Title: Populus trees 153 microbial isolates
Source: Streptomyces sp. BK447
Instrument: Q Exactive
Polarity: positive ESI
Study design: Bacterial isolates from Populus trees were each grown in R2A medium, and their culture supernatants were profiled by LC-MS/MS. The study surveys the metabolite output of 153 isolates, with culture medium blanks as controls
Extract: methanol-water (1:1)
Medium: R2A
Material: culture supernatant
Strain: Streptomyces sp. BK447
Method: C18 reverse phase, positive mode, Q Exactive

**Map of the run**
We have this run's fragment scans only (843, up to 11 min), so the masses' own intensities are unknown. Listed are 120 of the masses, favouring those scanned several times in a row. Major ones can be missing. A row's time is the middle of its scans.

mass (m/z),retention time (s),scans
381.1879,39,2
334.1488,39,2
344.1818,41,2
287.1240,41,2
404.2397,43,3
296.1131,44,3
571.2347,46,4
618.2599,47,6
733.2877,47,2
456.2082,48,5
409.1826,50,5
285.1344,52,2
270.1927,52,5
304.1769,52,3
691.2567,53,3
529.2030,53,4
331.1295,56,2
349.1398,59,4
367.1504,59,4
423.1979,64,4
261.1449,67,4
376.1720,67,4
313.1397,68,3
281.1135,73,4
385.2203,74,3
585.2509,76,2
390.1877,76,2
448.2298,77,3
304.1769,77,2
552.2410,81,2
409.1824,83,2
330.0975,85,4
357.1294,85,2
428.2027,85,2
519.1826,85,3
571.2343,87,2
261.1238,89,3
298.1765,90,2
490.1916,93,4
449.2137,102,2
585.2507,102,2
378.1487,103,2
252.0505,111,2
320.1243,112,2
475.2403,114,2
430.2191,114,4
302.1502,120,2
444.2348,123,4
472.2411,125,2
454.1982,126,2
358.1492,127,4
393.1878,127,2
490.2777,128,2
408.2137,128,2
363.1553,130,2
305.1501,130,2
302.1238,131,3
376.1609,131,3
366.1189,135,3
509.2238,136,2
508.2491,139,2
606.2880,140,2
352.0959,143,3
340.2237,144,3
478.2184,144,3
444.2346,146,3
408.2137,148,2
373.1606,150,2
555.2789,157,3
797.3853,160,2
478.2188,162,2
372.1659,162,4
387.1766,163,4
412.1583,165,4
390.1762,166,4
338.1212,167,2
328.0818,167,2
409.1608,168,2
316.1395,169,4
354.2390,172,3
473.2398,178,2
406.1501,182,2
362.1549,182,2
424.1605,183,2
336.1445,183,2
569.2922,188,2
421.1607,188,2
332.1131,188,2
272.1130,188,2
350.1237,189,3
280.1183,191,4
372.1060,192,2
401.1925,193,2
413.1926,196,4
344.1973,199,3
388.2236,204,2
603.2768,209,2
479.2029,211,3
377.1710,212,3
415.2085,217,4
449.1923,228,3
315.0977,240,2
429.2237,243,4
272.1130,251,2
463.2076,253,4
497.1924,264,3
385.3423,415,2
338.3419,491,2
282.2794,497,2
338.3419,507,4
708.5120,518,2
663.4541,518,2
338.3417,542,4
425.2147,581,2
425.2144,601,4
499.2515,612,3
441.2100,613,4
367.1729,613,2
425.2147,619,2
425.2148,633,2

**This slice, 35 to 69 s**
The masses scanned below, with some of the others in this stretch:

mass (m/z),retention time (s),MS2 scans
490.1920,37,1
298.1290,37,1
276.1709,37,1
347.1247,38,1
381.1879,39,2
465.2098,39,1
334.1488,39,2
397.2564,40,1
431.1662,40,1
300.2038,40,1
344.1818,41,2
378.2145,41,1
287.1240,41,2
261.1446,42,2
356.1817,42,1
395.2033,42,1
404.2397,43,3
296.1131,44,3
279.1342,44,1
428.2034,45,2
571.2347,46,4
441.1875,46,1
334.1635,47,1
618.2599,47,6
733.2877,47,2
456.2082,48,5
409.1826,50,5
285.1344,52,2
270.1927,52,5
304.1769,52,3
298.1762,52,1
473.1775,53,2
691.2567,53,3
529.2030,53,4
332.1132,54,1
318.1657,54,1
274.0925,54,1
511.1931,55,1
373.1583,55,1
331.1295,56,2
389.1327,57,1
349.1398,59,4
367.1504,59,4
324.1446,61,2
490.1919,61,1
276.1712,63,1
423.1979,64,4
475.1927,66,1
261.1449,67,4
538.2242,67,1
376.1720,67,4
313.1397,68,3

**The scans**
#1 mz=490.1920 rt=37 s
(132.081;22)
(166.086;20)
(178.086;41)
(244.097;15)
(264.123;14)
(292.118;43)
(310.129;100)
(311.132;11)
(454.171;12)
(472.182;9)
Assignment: C21H32NO12+; most likely C21H31NO12 as [M+H]+. No structure assigned. Confidence 0.97. Likely class: Carboxylic acids and derivatives.
Annotated peaks: 132.081 C9H10N+; 166.086 C9H12NO2+; 178.086 C10H12NO2+; 244.097 C14H14NO3+; 264.123 C14H18NO4+; 292.118 C15H18NO5+ (loss of C6H14O7); 310.129 C15H20NO6+ (loss of C6H12O6); 454.171 C21H28NO10+ (loss of 2 H2O); 472.182 C21H30NO11+ (loss of H2O)
Structure candidates for C21H31NO12 [M+H]+, most likely first: 0.24 O=C(O)C(Cc1ccccc1)NCC1(O)OCC(O)C(OC2OC(CO)C(O)C(O)C2O)C1O; 0.06 O=C(O)C(Cc1ccccc1)NCC1(O)OC(CO)C(OC2OC(CO)C(O)C(O)C2O)C1O (in silico); 0.70 not listed

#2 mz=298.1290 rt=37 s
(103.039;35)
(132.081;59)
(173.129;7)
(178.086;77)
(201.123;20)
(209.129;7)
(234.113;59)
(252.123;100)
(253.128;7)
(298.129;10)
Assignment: C14H20NO6+; most likely C14H19NO6 as [M+H]+. No structure assigned. Confidence 0.99. Likely class: Carboxylic acids and derivatives.
Annotated peaks: 103.039 C4H7O3+ (loss of C10H13NO3); 132.081 C9H10N+ (loss of C5H10O6); 178.086 C10H12NO2+ (loss of C4H8O4); 234.113 C13H16NO3+ (loss of CH2O2 + H2O); 252.123 C13H18NO4+ (loss of CH2O2); 298.129 precursor

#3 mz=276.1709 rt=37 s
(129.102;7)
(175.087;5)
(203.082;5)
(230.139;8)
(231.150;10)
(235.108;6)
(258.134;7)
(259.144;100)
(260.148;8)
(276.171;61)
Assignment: C15H22N3O2+; most likely C15H21N3O2 as [M+H]+. No structure assigned. Confidence 0.71. Likely class: Carboxylic acids and derivatives.
Annotated peaks: 129.102 C6H13N2O+ (loss of C9H9NO); 175.087 C10H11N2O+ (loss of C5H11NO); 203.082 C11H11N2O2+ (loss of C4H11N); 231.150 C14H19N2O+ (loss of CH3NO); 259.144 C15H19N2O2+ (loss of NH3); 276.171 precursor
Structure candidates for C15H21N3O2 [M+H]+, most likely first: 0.39 3-(4-aminobutyl)-6-benzylpiperazine-2,5-dione, NCCCCC1NC(=O)C(Cc2ccccc2)NC1=O; 0.61 not listed

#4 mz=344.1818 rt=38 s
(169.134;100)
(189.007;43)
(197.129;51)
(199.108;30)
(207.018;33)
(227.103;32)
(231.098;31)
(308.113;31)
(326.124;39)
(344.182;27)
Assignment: C15H26N3O6+; most likely C15H25N3O6 as [M+H]+. No structure assigned. Confidence 0.90.
Annotated peaks: 169.134 C9H17N2O+ (loss of C6H9NO5); 197.129 C10H17N2O2+ (loss of C5H9NO4); 199.108 C9H15N2O3+ (loss of C6H11NO3); 227.103 C10H15N2O4+ (loss of C5H11NO2); 231.098 C9H15N2O5+ (loss of C6H11NO); 344.182 precursor

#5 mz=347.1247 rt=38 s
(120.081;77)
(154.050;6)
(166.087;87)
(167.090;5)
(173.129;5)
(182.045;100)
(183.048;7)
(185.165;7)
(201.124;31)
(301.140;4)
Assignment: Small ions: 166.087 C9H12NO2+, 154.050 C7H8NO3+.

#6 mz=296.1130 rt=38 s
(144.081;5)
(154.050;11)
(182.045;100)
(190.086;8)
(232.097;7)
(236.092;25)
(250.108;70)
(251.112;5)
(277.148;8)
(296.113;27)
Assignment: Tentatively 2-[[(1R)-1-carboxy-2-phenylethyl]amino]pentanedioic acid, O=C(O)CCC(NC(Cc1ccccc1)C(=O)O)C(=O)O (C14H17NO6, [M+H]+). Confidence 0.56. Likely class: Carboxylic acids and derivatives.
Annotated peaks: 144.081 C10H10N+ (loss of C4H8O6); 154.050 C7H8NO3+ (loss of C7H10O3); 182.045 C8H8NO4+ (loss of C6H10O2); 190.086 C11H12NO2+ (loss of C3H6O4); 232.097 C13H14NO3+ (loss of CH2O2 + H2O); 236.092 C12H14NO4+ (loss of C2H4O2); 250.108 C13H16NO4+ (loss of CH2O2); 296.113 precursor
Structure candidates for C14H17NO6 [M+H]+, most likely first: 0.56 2-[[(1R)-1-carboxy-2-phenylethyl]amino]pentanedioic acid, O=C(O)CCC(NC(Cc1ccccc1)C(=O)O)C(=O)O; 0.04 2-[(1-carboxy-3-phenylpropyl)amino]butanedioic acid, O=C(O)CC(NC(CCc1ccccc1)C(=O)O)C(=O)O; 0.40 not listed

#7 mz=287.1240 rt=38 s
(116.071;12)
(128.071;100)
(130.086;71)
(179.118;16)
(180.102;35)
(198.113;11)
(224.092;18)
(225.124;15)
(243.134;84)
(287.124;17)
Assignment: Ion formula C12H19N2O6+; adduct and structure open. Confidence 0.99. Likely class: Carboxylic acids and derivatives.
Annotated peaks: 116.071 C5H10NO2+ (loss of C7H9NO4); 128.071 C6H10NO2+ (loss of C6H9NO4); 130.086 C6H12NO2+ (loss of C6H7NO4); 179.118 C10H15N2O+ (loss of C2H4O5); 180.102 C10H14NO2+ (loss of C2H5NO4); 198.113 C10H16NO3+ (loss of C2H3NO3); 224.092 C11H14NO4+ (loss of CH5NO2); 225.124 C11H17N2O3+ (loss of CH2O3); 243.134 C11H19N2O4+ (loss of CO2); 287.124 precursor

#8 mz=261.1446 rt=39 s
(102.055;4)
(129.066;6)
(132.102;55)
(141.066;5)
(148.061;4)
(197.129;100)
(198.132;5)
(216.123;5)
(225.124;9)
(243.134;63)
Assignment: Ion formula C11H21N2O5+; adduct and structure open. Confidence 1.00. Likely class: Carboxylic acids and derivatives.
Annotated peaks: 102.055 C4H8NO2+ (loss of C7H13NO3); 129.066 C5H9N2O2+ (loss of C6H12O3); 132.102 C6H14NO2+ (loss of C5H7NO3); 141.066 C6H9N2O2+ (loss of C5H12O3); 148.061 C5H10NO4+ (loss of C6H11NO); 197.129 C10H17N2O2+ (loss of CH2O2 + H2O); 216.123 C10H18NO4+ (loss of CH3NO); 225.124 C11H17N2O3+ (loss of 2 H2O); 243.134 C11H19N2O4+ (loss of H2O)

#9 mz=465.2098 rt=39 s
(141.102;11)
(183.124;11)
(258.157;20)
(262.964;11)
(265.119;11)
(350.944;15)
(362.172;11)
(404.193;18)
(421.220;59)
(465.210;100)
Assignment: C20H29N6O7+; most likely C20H28N6O7 as [M+H]+. No structure assigned. Confidence 0.87.
Annotated peaks: 141.102 C7H13N2O+; 183.124 C8H15N4O+; 258.157 C10H20N5O3+; 265.119 C13H17N2O4+; 362.172 C18H24N3O5+ (loss of C2H5N3O2); 404.193 C19H26N5O5+ (loss of CH3NO2); 421.220 C19H29N6O5+ (loss of CO2); 465.210 precursor

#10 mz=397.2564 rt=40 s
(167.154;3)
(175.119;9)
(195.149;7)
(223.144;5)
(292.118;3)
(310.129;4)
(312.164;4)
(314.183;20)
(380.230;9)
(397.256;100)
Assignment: C18H33N6O4+; most likely C18H32N6O4 as [M+H]+. No structure assigned. Confidence 0.71.
Annotated peaks: 167.154 C10H19N2+; 175.119 C6H15N4O2+; 195.149 C11H19N2O+; 223.144 C12H19N2O2+ (loss of C6H14N4O2); 314.183 C13H24N5O4+ (loss of C5H9N); 380.230 C18H30N5O4+ (loss of NH3); 397.256 precursor

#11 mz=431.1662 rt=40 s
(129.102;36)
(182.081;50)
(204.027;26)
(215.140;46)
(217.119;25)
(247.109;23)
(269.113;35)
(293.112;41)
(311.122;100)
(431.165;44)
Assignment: C18H27N2O10+; most likely C18H26N2O10 as [M+H]+. No structure assigned. Confidence 0.92. Likely class: Carboxylic acids and derivatives. This scan alone may not settle the call.
Annotated peaks: 129.102 C6H13N2O+; 182.081 C9H12NO3+; 204.027 C7H8O7+•; 215.140 C10H19N2O3+; 217.119 C9H17N2O4+; 269.113 C12H17N2O5+ (loss of C6H10O5); 431.165 precursor

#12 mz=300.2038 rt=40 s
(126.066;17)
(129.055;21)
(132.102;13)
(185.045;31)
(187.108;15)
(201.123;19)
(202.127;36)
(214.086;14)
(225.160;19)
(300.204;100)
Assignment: Small ions: 126.066 C5H8N3O+.

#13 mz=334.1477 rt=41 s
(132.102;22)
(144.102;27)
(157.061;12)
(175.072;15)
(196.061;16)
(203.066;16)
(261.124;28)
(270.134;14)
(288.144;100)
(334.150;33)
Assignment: Small ions: 157.061 C6H9N2O3+, 144.102 C7H14NO2+, 132.102 C6H14NO2+.

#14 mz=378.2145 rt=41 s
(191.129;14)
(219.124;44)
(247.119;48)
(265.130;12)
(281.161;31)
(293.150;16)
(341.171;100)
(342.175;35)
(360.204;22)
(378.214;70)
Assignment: Tentative composition C18H28N5O4+. Confidence 0.89.
Annotated peaks: 191.129 C10H15N4+ (loss of C8H13NO4); 219.124 C11H15N4O+ (loss of C7H13NO3); 247.119 C12H15N4O2+ (loss of C6H13NO2); 265.130 C12H17N4O3+ (loss of C6H11NO); 281.161 C13H21N4O3+ (loss of C5H7NO); 293.150 C15H21N2O4+ (loss of C3H7N3); 360.204 C18H26N5O3+ (loss of H2O); 378.214 precursor

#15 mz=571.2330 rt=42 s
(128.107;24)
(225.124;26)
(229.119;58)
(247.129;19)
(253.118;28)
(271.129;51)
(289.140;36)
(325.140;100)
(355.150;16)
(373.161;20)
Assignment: C22H39N2O15+; most likely C22H38N2O15 as [M+H]+. No structure assigned. Confidence 0.87.
Annotated peaks: 128.107 C7H14NO+; 225.124 C11H17N2O3+; 229.119 C10H17N2O4+; 247.129 C10H19N2O5+; 253.118 C12H17N2O4+; 271.129 C12H19N2O5+; 289.140 C12H21N2O6+; 373.161 C16H25N2O8+ (loss of C6H14O7)

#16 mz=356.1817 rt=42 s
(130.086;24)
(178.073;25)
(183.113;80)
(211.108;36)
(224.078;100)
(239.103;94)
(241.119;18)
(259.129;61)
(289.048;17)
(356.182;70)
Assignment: C16H26N3O6+; most likely C16H25N3O6 as [M+H]+. No structure assigned. Confidence 0.98.
Annotated peaks: 130.086 C6H12NO2+; 183.113 C9H15N2O2+ (loss of C7H11NO4); 211.108 C10H15N2O3+ (loss of C6H11NO3); 239.103 C11H15N2O4+ (loss of C5H11NO2); 241.119 C11H17N2O4+ (loss of C5H9NO2); 259.129 C11H19N2O5+ (loss of C5H7NO); 356.182 precursor

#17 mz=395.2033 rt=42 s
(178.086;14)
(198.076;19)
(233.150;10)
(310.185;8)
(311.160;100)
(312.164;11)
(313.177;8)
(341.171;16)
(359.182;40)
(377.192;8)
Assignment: Tentative composition C16H31N2O9+. Confidence 0.65.
Annotated peaks: 178.086 C10H12NO2+; 198.076 C9H12NO4+; 233.150 C10H21N2O4+ (loss of C6H10O5); 311.160 C15H23N2O5+; 313.177 C15H25N2O5+; 341.171 C16H25N2O6+ (loss of 3 H2O); 359.182 C16H27N2O7+ (loss of 2 H2O); 377.192 C16H29N2O8+ (loss of H2O)

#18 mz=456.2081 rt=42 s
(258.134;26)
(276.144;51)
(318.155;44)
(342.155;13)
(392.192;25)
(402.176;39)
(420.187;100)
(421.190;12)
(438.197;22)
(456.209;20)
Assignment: C18H34NO12+; most likely C18H33NO12 as [M+H]+. No structure assigned. Confidence 0.81.
Annotated peaks: 258.134 C12H20NO5+ (loss of C6H14O7); 276.144 C12H22NO6+ (loss of C6H12O6); 318.155 C14H24NO7+ (loss of C4H10O5); 342.155 C16H24NO7+; 392.192 C17H30NO9+ (loss of CH2O2 + H2O); 402.176 C18H28NO9+ (loss of 3 H2O); 420.187 C18H30NO10+ (loss of 2 H2O); 438.197 C18H32NO11+ (loss of H2O); 456.209 precursor
Structure candidates for C18H33NO12 [M+H]+, most likely first: 0.08 CC(C)CC(NCC1(O)OCC(O)C(OC2OC(CO)C(O)C(O)C2O)C1O)C(=O)O; 0.04 CCC(C)C(C(=O)O)N(CC1(O)OCC(O)C(O)C1O)CC1(O)OCC(O)C(O)C1O (in silico); 0.88 not listed

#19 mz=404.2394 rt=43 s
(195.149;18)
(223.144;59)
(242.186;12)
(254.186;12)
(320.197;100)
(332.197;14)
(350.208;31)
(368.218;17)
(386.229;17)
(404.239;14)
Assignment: C18H34N3O7+; most likely C18H33N3O7 as [M+H]+. No structure assigned. Confidence 0.81.
Annotated peaks: 195.149 C11H19N2O+; 223.144 C12H19N2O2+ (loss of C6H15NO5); 242.186 C12H24N3O2+ (loss of C6H10O5); 254.186 C13H24N3O2+ (loss of C5H10O5); 320.197 C17H26N3O3+; 332.197 C18H26N3O3+; 350.208 C18H28N3O4+ (loss of 3 H2O); 368.218 C18H30N3O5+ (loss of 2 H2O); 386.229 C18H32N3O6+ (loss of H2O); 404.239 precursor

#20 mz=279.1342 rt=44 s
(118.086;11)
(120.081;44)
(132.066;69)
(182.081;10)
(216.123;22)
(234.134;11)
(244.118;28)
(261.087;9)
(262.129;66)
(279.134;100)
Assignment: C14H19N2O4+; most likely C14H18N2O4 as [M+H]+. No structure assigned. Confidence 0.98. Likely class: Carboxylic acids and derivatives.
Annotated peaks: 118.086 C5H12NO2+ (loss of C9H7NO2); 132.066 C5H10NO3+ (loss of C9H9NO); 182.081 C9H12NO3+ (loss of C5H7NO); 279.134 precursor

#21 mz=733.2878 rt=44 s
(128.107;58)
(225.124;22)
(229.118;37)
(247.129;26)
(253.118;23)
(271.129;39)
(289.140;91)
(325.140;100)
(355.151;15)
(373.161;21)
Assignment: Small ions: 128.107 C7H14NO+. Candidate ion formulas, none certain: C28H49N2O20+, score 0.37.

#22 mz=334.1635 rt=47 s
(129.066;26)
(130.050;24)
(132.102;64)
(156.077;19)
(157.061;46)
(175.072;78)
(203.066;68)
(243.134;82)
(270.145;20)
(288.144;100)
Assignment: Small ions: 157.061 C6H9N2O3+, 156.077 C6H10N3O2+, 132.102 C6H14NO2+, 130.050 C5H8NO3+, 129.066 C5H9N2O2+.

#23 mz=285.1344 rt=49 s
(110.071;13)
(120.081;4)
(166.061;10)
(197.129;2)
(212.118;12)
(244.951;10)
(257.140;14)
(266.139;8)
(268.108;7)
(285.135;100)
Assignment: Tentatively CYCLO(-HIS-PHE), O=C1NC(Cc2cnc[nH]2)C(=O)NC1Cc1ccccc1 or a related isomer (C15H16N4O2, [M+H]+). Confidence 0.62. Likely class: Carboxylic acids and derivatives.
Annotated peaks: 110.071 C5H8N3+ (loss of C10H9NO2); 166.061 C7H8N3O2+ (loss of C8H9N); 212.118 C13H14N3+ (loss of C2H3NO2); 257.140 C14H17N4O+ (loss of CO); 268.108 C15H14N3O2+ (loss of NH3); 285.135 precursor

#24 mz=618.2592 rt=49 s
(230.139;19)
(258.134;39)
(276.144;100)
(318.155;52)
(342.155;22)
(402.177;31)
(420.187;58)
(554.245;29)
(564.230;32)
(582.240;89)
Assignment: C24H44NO17+; most likely C24H43NO17 as [M+H]+. No structure assigned. Confidence 0.97.
Annotated peaks: 230.139 C11H20NO4+; 258.134 C12H20NO5+; 276.144 C12H22NO6+; 318.155 C14H24NO7+; 420.187 C18H30NO10+ (loss of C6H14O7); 554.245 C23H40NO14+ (loss of CH2O2 + H2O); 564.230 C24H38NO14+ (loss of 3 H2O); 582.240 C24H40NO15+ (loss of 2 H2O)

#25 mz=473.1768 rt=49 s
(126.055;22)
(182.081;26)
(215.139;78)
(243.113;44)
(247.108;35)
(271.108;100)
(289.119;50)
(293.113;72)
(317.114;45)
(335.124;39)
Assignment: C20H29N2O11+; most likely C20H28N2O11 as [M+H]+. No structure assigned. Confidence 0.88.
Annotated peaks: 126.055 C6H8NO2+; 182.081 C9H12NO3+; 215.139 C10H19N2O3+; 243.113 C14H15N2O2+; 247.108 C13H15N2O3+; 289.119 C15H17N2O4+ (loss of C5H12O7); 293.113 C14H17N2O5+ (loss of C6H12O6); 335.124 C16H19N2O6+ (loss of C4H10O5)

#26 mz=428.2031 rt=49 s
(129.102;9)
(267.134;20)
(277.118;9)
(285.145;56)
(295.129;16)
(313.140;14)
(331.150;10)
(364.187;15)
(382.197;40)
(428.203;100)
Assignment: C19H30N3O8+; most likely C19H29N3O8 as [M+H]+. No structure assigned. Confidence 0.95.
Annotated peaks: 129.102 C6H13N2O+; 267.134 C13H19N2O4+ (loss of C6H11NO4); 277.118 C14H17N2O4+ (loss of C5H13NO4); 285.145 C13H21N2O5+ (loss of C6H9NO3); 295.129 C14H19N2O5+ (loss of C5H11NO3); 313.140 C14H21N2O6+ (loss of C5H9NO2); 331.150 C14H23N2O7+ (loss of C5H7NO); 364.187 C18H26N3O5+ (loss of CH2O2 + H2O); 382.197 C18H28N3O6+ (loss of CH2O2); 428.203 precursor

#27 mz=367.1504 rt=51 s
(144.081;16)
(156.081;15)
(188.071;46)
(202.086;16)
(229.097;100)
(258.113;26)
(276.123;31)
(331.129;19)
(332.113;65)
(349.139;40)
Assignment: Likely 1-beta-D-Glucopyranosyl-L-tryptophan, NC(Cc1cn(C2OC(CO)C(O)C(O)C2O)c2ccccc12)C(=O)O or a close isomer (C17H22N2O7, [M+H]+). Confidence 0.84.
Annotated peaks: 144.081 C10H10N+; 156.081 C11H10N+; 188.071 C11H10NO2+ (loss of C6H13NO5); 202.086 C12H12NO2+ (loss of C5H11NO5); 229.097 C13H13N2O2+ (loss of C4H10O5); 258.113 C15H16NO3+ (loss of C2H7NO4); 276.123 C15H18NO4+ (loss of C2H5NO3); 331.129 C17H19N2O5+ (loss of 2 H2O); 332.113 C17H18NO6+ (loss of H2O + NH3); 349.139 C17H21N2O6+ (loss of H2O)

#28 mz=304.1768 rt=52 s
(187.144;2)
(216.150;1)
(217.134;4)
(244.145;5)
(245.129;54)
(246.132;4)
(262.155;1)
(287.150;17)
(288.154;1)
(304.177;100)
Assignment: Tentatively N=C(N)NCCCC1NC(=O)C(Cc2ccccc2)NC1=O or a related isomer (C15H21N5O2, [M+H]+). Confidence 0.65. Likely class: Carboxylic acids and derivatives.
Annotated peaks: 217.134 C13H17N2O+ (loss of C2H5N3O); 244.145 C14H18N3O+ (loss of CH4N2O); 245.129 C14H17N2O2+ (loss of CH5N3); 287.150 C15H19N4O2+ (loss of NH3); 304.177 precursor

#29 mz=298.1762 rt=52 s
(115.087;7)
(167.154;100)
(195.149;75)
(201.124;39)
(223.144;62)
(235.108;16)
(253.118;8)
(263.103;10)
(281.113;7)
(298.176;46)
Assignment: Tentative composition C14H24N3O4+. Confidence 0.52.
Annotated peaks: 115.087 C5H11N2O+ (loss of C9H13NO3); 167.154 C10H19N2+ (loss of C4H5NO4); 195.149 C11H19N2O+ (loss of C3H5NO3); 201.124 C9H17N2O3+ (loss of C5H7NO); 223.144 C12H19N2O2+ (loss of C2H5NO2); 235.108 C12H15N2O3+; 253.118 C12H17N2O4+ (loss of C2H7N); 298.176 precursor

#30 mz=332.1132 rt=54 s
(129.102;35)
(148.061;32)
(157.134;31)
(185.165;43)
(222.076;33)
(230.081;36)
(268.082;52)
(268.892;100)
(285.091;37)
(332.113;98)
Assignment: Tentative composition C17H18NO6+. This ion alone may not settle the call.

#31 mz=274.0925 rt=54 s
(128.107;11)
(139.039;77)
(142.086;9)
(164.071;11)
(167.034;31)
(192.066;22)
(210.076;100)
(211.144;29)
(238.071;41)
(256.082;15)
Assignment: C11H16NO7+; most likely C11H15NO7 as [M+H]+. No structure assigned. Confidence 0.86. Likely class: Carboxylic acids and derivatives.
Annotated peaks: 128.107 C7H14NO+ (loss of C4H2O6); 139.039 C7H7O3+ (loss of C4H9NO4); 142.086 C7H12NO2+ (loss of C4H4O5); 164.071 C9H10NO2+ (loss of C2H6O5); 167.034 C8H7O4+ (loss of C3H9NO3); 192.066 C10H10NO3+; 210.076 C10H12NO4+ (loss of CH2O2 + H2O); 238.071 C11H12NO5+ (loss of 2 H2O); 256.082 C11H14NO6+ (loss of H2O)

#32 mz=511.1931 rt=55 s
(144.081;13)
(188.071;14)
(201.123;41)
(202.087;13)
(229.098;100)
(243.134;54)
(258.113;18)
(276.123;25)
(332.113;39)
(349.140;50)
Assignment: C23H31N2O11+; most likely C23H30N2O11 as [M+H]+. No structure assigned. Confidence 0.88.
Annotated peaks: 144.081 C10H10N+; 188.071 C11H10NO2+; 201.123 C9H17N2O3+; 202.087 C12H12NO2+; 229.098 C13H13N2O2+; 243.134 C11H19N2O4+; 258.113 C15H16NO3+; 276.123 C15H18NO4+; 332.113 C17H18NO6+ (loss of C6H13NO5); 349.140 C17H21N2O6+ (loss of C6H10O5)

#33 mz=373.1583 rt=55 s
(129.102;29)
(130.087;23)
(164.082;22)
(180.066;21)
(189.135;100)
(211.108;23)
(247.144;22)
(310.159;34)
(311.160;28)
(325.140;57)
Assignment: C14H26N2NaO8+; most likely C14H26N2O8 as [M+Na]+. No structure assigned. This ion alone may not settle the call. Confidence 0.91.
Annotated peaks: 129.102 C6H13N2O+; 130.087 C6H12NO2+; 180.066 C9H10NO3+; 211.108 C10H15N2O3+

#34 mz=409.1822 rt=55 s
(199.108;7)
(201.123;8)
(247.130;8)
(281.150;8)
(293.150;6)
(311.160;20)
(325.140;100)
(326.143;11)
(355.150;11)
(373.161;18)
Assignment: C16H29N2O10+; most likely C16H28N2O10 as [M+H]+. No structure assigned. Confidence 0.76.
Annotated peaks: 199.108 C9H15N2O3+; 201.123 C9H17N2O3+; 247.130 C10H19N2O5+ (loss of C6H10O5); 281.150 C14H21N2O4+; 293.150 C15H21N2O4+; 311.160 C15H23N2O5+; 325.140 C15H21N2O6+; 355.150 C16H23N2O7+ (loss of 3 H2O); 373.161 C16H25N2O8+ (loss of 2 H2O)

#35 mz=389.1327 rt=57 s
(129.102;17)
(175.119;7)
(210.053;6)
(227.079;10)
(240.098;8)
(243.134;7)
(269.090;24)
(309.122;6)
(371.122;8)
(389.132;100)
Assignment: Elutes with scan 27, and together they fit one molecule, C17H22N2O7, as [M+H]+ there and [M+Na]+ here. So this ion is probably C17H22N2NaO7+.
Annotated peaks: 129.102 C6H13N2O+; 210.053 C11H9NNaO2+ (loss of C6H13NO5); 227.079 C11H12N2NaO2+ (loss of C6H10O5); 243.134 C11H19N2O4+ (loss of C6H3NaO3); 269.090 C13H14N2NaO3+ (loss of C4H8O4); 309.122 C16H18N2NaO3+ (loss of CH4O4); 371.122 C17H20N2NaO6+ (loss of H2O); 389.132 precursor
Structure candidates for C17H22N2O7 [M+Na]+, most likely first: 0.07 O=CC(NC(Cc1c[nH]c2ccccc12)C(=O)O)C(O)C(O)C(O)CO (in silico); 0.06 O=C(O)C(CC1=C2C=CC=CC2N=C1)NCC1(O)OCC(O)C(O)C1O; 0.87 not listed

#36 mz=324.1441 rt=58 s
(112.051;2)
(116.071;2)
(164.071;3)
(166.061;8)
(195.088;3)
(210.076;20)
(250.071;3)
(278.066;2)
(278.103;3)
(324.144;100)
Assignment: Tentative composition C16H22NO6+. This spectrum alone may not be enough to confirm it. Confidence 0.74.
Annotated peaks: 116.071 C5H10NO2+; 164.071 C9H10NO2+ (loss of C7H12O4); 210.076 C10H12NO4+ (loss of C6H10O2); 250.071 C12H12NO5+ (loss of C4H10O); 278.103 C14H16NO5+ (loss of C2H6O); 324.144 precursor

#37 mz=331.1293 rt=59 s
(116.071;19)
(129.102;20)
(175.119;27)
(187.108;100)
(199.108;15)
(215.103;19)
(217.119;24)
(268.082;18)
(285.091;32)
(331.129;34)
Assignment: Small ions: 129.102 C6H13N2O+, 116.071 C5H10NO2+.

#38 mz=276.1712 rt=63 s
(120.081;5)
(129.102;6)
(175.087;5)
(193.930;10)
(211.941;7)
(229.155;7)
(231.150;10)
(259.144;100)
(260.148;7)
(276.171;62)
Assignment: Tentative composition C15H22N3O2+. Confidence 0.61.
Annotated peaks: 129.102 C6H13N2O+ (loss of C9H9NO); 175.087 C10H11N2O+ (loss of C5H11NO); 231.150 C14H19N2O+ (loss of CH3NO); 259.144 C15H19N2O2+ (loss of NH3); 276.171 precursor
Structure candidates for C15H21N3O2 [M+H]+, most likely first: 0.28 3-(4-aminobutyl)-6-benzylpiperazine-2,5-dione, NCCCCC1NC(=O)C(Cc2ccccc2)NC1=O; 0.72 not listed

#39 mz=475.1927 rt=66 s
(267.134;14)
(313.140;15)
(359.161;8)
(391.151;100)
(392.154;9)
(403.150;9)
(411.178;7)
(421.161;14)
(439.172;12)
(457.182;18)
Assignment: Mass differences fit H2O to 457.182, 2 H2O to 439.172, 3 H2O to 421.161, C6H10O5 to 313.140. Candidate ion formulas, none certain: C20H31N2O11+, score 0.76. If C20H31N2O11+: assigned product ions: 457.182 C20H29N2O10+, 439.172 C20H27N2O9+, 421.161 C20H25N2O8+, 411.178 C19H27N2O8+, 403.150 C20H23N2O7+, 391.151 C19H23N2O7+, 359.161 C19H23N2O5+, 313.140 C14H21N2O6+, 267.134 C13H19N2O4+.

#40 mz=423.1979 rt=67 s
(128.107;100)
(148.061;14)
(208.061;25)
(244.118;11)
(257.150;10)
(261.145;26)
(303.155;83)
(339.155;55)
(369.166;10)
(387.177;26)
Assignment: C17H31N2O10+; most likely C17H30N2O10 as [M+H]+. No structure assigned. Confidence 0.98. Likely class: Carboxylic acids and derivatives.
Annotated peaks: 128.107 C7H14NO+; 148.061 C5H10NO4+; 208.061 C10H10NO4+; 244.118 C11H18NO5+ (loss of C6H13NO5); 257.150 C12H21N2O4+ (loss of C5H10O6); 261.145 C11H21N2O5+ (loss of C6H10O5); 303.155 C13H23N2O6+ (loss of C4H8O4); 339.155 C16H23N2O6+; 369.166 C17H25N2O7+ (loss of 3 H2O); 387.177 C17H27N2O8+ (loss of 2 H2O)

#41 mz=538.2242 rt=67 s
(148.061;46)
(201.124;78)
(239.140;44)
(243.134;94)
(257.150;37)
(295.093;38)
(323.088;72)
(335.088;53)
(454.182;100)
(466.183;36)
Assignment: Tentative composition C21H36N3O13+. Confidence 0.60.
Annotated peaks: 148.061 C5H10NO4+; 201.124 C9H17N2O3+; 239.140 C12H19N2O3+; 243.134 C11H19N2O4+; 257.150 C12H21N2O4+; 295.093 C13H15N2O6+; 454.182 C20H28N3O9+; 466.183 C21H28N3O9+

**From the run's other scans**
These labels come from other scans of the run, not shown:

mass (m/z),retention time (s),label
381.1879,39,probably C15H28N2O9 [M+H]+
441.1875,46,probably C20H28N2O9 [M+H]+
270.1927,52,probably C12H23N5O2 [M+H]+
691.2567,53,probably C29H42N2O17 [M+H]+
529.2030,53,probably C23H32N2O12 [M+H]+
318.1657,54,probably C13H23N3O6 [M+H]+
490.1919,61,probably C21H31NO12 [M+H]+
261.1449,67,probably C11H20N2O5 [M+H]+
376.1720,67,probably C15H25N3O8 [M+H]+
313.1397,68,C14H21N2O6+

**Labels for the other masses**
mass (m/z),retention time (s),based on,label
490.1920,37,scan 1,probably C21H31NO12 [M+H]+
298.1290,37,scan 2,probably C14H19NO6 [M+H]+
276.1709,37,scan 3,probably C15H21N3O2 [M+H]+
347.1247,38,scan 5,unlabelled
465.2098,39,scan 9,probably C20H28N6O7 [M+H]+
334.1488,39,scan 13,unlabelled
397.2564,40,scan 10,probably C18H32N6O4 [M+H]+
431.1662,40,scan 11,probably C18H26N2O10 [M+H]+
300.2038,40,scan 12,unlabelled
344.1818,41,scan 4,probably C15H25N3O6 [M+H]+
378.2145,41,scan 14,tentatively C18H28N5O4+
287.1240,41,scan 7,C12H19N2O6+
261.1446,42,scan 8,C11H21N2O5+
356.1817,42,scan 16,probably C16H25N3O6 [M+H]+
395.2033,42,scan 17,tentatively C16H31N2O9+
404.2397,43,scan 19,probably C18H33N3O7 [M+H]+
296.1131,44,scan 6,"tentatively 2-[[(1R)-1-carboxy-2-phenylethyl]amino]pentanedioic acid, C14H17NO6 [M+H]+"
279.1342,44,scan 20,probably C14H18N2O4 [M+H]+
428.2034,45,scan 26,probably C19H29N3O8 [M+H]+
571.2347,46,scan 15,probably C22H38N2O15 [M+H]+
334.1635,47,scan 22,unlabelled
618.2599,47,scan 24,probably C24H43NO17 [M+H]+
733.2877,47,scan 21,unlabelled
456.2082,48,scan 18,probably C18H33NO12 [M+H]+
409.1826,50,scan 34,probably C16H28N2O10 [M+H]+
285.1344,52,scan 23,"tentatively CYCLO(-HIS-PHE) or an isomer, C15H16N4O2 [M+H]+"
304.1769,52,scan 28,"tentatively N=C(N)NCCCC1NC(=O)C(Cc2ccccc2)NC1=O or an isomer, C15H21N5O2 [M+H]+"
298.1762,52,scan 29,tentatively C14H24N3O4+
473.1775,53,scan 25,probably C20H28N2O11 [M+H]+
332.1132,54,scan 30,tentatively C17H18NO6+
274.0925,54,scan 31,probably C11H15NO7 [M+H]+
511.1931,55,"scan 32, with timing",probably [M+H-H2O]+ of the molecule that gives 529.2030 (C23H32N2O12)
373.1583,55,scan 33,probably C14H26N2O8 [M+Na]+
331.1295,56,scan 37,unlabelled
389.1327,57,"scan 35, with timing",probably [M+Na]+ of the molecule that gives 367.1504 (likely 1-beta-D-Glucopyranosyl-L-tryptophan or an isomer)
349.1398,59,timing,probably [M+H-H2O]+ of the molecule that gives 367.1504 (likely 1-beta-D-Glucopyranosyl-L-tryptophan or an isomer)
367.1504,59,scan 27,"likely 1-beta-D-Glucopyranosyl-L-tryptophan or an isomer, C17H22N2O7 [M+H]+"
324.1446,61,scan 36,tentatively C16H22NO6+
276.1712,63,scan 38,tentatively C15H22N3O2+
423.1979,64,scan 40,probably C17H30N2O10 [M+H]+
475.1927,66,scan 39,unlabelled
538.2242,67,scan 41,tentatively C21H36N3O13+

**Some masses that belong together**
- At 53 s, 2 masses probably come from one molecule, C23H32N2O12: 529.2030 [M+H]+ and 511.1931 [M+H-H2O]+.
- At 59 s, 3 masses probably come from one molecule, likely 1-beta-D-Glucopyranosyl-L-tryptophan or an isomer (C17H22N2O7): 367.1504 [M+H]+, 389.1327 [M+Na]+ and 349.1398 [M+H-H2O]+.